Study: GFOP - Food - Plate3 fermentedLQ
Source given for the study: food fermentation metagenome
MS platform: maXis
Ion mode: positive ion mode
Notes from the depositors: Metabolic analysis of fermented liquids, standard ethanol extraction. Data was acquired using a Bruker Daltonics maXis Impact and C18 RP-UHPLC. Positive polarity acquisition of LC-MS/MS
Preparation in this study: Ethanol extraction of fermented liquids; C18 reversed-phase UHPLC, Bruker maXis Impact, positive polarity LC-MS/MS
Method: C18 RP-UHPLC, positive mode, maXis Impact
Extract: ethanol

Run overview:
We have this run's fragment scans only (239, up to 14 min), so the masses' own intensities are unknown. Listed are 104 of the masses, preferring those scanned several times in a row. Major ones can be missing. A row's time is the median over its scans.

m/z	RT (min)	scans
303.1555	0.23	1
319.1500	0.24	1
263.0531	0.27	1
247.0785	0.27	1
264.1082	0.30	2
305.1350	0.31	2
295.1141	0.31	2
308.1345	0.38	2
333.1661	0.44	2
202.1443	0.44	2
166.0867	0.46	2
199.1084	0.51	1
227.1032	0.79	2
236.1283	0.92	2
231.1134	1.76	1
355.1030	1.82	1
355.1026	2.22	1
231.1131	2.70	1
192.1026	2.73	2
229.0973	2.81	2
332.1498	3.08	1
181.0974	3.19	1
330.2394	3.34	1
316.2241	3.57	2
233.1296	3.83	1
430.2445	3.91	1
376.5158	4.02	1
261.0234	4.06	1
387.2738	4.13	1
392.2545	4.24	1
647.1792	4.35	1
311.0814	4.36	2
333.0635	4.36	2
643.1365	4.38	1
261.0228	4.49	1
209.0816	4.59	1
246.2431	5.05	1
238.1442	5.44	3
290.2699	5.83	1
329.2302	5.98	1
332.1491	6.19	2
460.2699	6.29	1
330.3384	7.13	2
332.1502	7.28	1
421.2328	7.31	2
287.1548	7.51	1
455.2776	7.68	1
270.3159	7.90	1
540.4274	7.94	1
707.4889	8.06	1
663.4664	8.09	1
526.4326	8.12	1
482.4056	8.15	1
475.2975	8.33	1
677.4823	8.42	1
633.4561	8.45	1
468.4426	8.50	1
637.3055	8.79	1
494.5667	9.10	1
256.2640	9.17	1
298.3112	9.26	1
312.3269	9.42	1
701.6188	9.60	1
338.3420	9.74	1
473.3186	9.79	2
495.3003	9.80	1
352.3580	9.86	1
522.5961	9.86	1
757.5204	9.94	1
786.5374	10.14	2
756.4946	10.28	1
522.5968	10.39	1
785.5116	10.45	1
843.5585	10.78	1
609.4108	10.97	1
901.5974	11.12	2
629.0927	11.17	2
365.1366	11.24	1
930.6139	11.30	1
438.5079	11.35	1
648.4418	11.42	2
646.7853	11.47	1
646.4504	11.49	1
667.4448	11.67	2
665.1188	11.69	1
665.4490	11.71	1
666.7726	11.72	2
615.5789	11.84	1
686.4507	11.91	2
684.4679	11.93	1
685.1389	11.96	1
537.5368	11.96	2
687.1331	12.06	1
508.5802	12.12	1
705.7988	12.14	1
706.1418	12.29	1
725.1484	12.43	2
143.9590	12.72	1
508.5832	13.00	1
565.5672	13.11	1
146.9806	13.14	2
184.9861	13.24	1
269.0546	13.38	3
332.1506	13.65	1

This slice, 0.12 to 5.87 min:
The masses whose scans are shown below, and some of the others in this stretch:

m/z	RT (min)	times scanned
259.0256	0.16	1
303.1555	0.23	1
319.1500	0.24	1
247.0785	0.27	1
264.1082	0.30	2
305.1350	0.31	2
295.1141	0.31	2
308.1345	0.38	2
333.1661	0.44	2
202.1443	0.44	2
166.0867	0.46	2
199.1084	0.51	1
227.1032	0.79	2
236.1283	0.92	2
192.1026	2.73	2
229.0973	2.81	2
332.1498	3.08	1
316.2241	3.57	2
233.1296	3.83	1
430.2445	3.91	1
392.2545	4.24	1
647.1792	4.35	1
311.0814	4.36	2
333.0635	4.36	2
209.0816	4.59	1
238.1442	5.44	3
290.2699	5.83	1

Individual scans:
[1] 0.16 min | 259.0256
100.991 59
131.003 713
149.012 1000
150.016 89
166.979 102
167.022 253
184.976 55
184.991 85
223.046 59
Likely metal adduct ion. Estimated probability 0.82.

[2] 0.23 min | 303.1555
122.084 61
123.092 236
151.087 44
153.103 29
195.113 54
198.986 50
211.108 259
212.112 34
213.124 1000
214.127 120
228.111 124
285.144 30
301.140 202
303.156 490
Ion C13H23N2O6+, likely [M+H]+ of C13H22N2O6; structure open. Estimated probability 0.72.
Candidates for C13H22N2O6 [M+H]+, with the chance of each:
  CC(c1cnc(CC(O)C(O)CO)cn1)C(O)C(O)CO: 0.05
  Palythinol, COC1=C(NC(C)CO)CC(O)(CO)CC1=NCC(=O)O: 0.03
  COC1=C(NCC(C)O)CC(O)(CO)CC1=NCC(=O)O: 0.03
  other: 0.89
Peak formulas, by exact mass:
  123.092 = C7H11N2+
  151.087 = C8H11N2O+
  195.113 = C10H15N2O2+
  211.108 = C10H15N2O3+ loss of C3H8O3
  213.124 = C10H17N2O3+ loss of C3H6O3
  303.156 = C13H23N2O6+ precursor

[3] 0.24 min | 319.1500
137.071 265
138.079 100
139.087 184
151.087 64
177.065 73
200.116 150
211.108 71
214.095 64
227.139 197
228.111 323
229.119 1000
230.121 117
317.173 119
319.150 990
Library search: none. Tentative formulas, best first: C13H23N2O7+, score 0.66. If right, neutral C13H22N2O7, [M+H]+. Assuming C13H23N2O7+: peaks explained: 229.119 C10H17N2O4+, 227.139 C11H19N2O3+, 211.108 C10H15N2O3+, 151.087 C8H11N2O+, 139.087 C7H11N2O+, 137.071 C7H9N2O+. Mass differences fit C6H12O6 to 139.087.

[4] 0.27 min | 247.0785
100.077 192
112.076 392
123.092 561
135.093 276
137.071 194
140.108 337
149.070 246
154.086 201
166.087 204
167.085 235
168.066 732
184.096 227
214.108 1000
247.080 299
The ion is C8H16NaO7+. This ion alone may not settle the call. Some main peaks are unassigned, so the spectrum may be mixed.

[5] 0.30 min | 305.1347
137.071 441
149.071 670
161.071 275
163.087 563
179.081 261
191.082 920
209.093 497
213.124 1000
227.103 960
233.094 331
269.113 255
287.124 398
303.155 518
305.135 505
Tentatively Deoxyfructosazine, OCC(O)C(O)Cc1cnc(C(O)C(O)C(O)CO)cn1 or a related isomer (C12H20N2O7, [M+H]+). Estimated probability 0.68. Likely class: Diazines.
Candidates for C12H20N2O7 [M+H]+, with the chance of each:
  Deoxyfructosazine, OCC(O)C(O)Cc1cnc(C(O)C(O)C(O)CO)cn1: 0.27
  OCC(O)C(O)Cc1cncc(C(O)C(O)C(O)CO)n1: 0.11
  CC(O)C(O)C(O)c1cnc(C(O)C(O)C(O)CO)cn1: 0.07
  OCC(O)CC(O)c1cnc(C(O)C(O)C(O)CO)cn1: 0.04
  other: 0.51
Peak formulas, by exact mass:
  137.071 = C7H9N2O+
  149.071 = C8H9N2O+
  161.071 = C9H9N2O+
  163.087 = C9H11N2O+
  179.081 = C9H11N2O2+
  191.082 = C10H11N2O2+
  209.093 = C10H13N2O3+
  213.124 = C10H17N2O3+ loss of C2H4O4
  227.103 = C10H15N2O4+ loss of C2H6O3
  233.094 = C12H13N2O3+
  269.113 = C12H17N2O5+ loss of 2 H2O
  287.124 = C12H19N2O6+ loss of H2O
  305.135 = C12H21N2O7+ precursor

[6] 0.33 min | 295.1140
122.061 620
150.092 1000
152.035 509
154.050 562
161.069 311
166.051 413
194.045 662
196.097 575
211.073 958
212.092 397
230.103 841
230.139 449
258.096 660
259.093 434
Ion C10H19N2O8+, likely [M+H]+ of C10H18N2O8; structure open. A better scan would help confirm this. Estimated probability 0.92.
Candidates for C10H18N2O8 [M+H]+, with the chance of each:
  NC(=O)CC(NC(C=O)C(O)C(O)C(O)CO)C(=O)O (in silico): 0.13
  Fructose-asparagine, NC(=O)CC(NCC(=O)C(O)C(O)C(O)CO)C(=O)O: 0.10
  NC(=O)CC(NCC1(O)OCC(O)C(O)C1O)C(=O)O: 0.04
  other: 0.73
Peak formulas, by exact mass:
  122.061 = C7H8NO+
  150.092 = C9H12NO+
  152.035 = C7H6NO3+
  154.050 = C7H8NO3+
  166.051 = C8H8NO3+
  194.045 = C9H8NO4+
  211.073 = C9H11N2O4+
  259.093 = C10H15N2O6+ loss of 2 H2O

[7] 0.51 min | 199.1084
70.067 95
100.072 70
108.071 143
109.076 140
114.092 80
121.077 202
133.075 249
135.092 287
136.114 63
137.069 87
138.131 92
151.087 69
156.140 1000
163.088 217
Ion formula probably C9H15N2O3+. Some main peaks are unassigned, so the spectrum may be mixed.

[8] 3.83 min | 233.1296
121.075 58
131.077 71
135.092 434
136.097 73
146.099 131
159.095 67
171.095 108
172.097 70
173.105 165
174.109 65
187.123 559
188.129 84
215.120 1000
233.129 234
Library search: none. Tentative formulas, best first: C13H17N2O2+, score 0.87. If right, neutral C13H16N2O2, [M+H]+. Assuming C13H17N2O2+: assigned product ions: 215.120 C13H15N2O+, 187.123 C12H15N2+, 135.092 C8H11N2+, 121.075 C7H9N2+. Mass differences fit H2O to 215.120, CH2O2 to 187.123.

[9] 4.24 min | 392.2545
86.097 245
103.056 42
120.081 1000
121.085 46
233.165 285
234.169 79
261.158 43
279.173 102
Tentatively Phe-Leu-Ile, CCC(C)C(NC(=O)C(CC(C)C)NC(=O)C(N)Cc1ccccc1)C(=O)O or a related isomer (C21H33N3O4, [M+H]+). Estimated probability 0.53. Likely class: Polypeptides.
Peak formulas, by exact mass:
  86.097 = C5H12N+
  103.056 = C8H7+
  120.081 = C8H10N+
  233.165 = C14H21N2O+

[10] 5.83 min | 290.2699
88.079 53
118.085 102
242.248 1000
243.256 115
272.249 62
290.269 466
Ion C16H36NO3+, likely [M+H]+ of C16H35NO3; structure open. Estimated probability 0.81. Likely class: Organonitrogen compounds.
Candidates for C16H35NO3 [M+H]+, with the chance of each:
  N,N-bis(2-hydroxyethyl)dodecan-1-amine oxide, CCCCCCCCCCCC[N+]([O-])(CCO)CCO: 0.46
  other: 0.54
Peak formulas, by exact mass:
  118.085 = C5H12NO2+
  242.248 = C15H32NO+ loss of CH4O2
  290.269 = C16H36NO3+ precursor

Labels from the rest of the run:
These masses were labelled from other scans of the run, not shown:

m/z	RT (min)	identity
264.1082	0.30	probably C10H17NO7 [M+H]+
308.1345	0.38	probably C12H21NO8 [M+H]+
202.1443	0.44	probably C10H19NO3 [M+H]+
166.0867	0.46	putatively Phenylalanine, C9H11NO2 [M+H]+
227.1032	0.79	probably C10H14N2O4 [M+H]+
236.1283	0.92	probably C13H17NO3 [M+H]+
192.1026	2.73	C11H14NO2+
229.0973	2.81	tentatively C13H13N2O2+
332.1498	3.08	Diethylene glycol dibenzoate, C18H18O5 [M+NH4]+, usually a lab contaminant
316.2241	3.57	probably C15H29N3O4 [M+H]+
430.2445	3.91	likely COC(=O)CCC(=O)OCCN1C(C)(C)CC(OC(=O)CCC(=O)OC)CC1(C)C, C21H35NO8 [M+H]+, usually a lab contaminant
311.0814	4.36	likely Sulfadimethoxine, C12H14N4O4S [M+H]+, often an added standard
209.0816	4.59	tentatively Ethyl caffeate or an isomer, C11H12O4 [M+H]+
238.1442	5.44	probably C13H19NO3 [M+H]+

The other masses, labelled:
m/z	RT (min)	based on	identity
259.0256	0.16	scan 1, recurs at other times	probably a metal adduct ion (perhaps background, or a peak's tail)
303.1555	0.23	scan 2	probably C13H22N2O6 [M+H]+
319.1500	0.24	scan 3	unknown
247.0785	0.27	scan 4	probably C8H16NaO7+ (the spectrum may be mixed)
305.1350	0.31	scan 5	tentatively Deoxyfructosazine or an isomer, C12H20N2O7 [M+H]+
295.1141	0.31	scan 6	probably C10H18N2O8 [M+H]+
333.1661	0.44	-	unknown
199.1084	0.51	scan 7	tentatively C9H15N2O3+ (the spectrum may be mixed)
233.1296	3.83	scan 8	unknown
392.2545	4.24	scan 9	tentatively Phe-Leu-Ile or an isomer, C21H33N3O4 [M+H]+
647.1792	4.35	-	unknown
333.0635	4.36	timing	probably [M+Na]+ of the molecule that gives 311.0814 (likely Sulfadimethoxine), often an added standard
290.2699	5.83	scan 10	probably C16H35NO3 [M+H]+

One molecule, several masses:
- At 4.36 min, 2 masses probably come from one molecule, likely Sulfadimethoxine (C12H14N4O4S), often an added standard: 311.0814 [M+H]+ and 333.0635 [M+Na]+.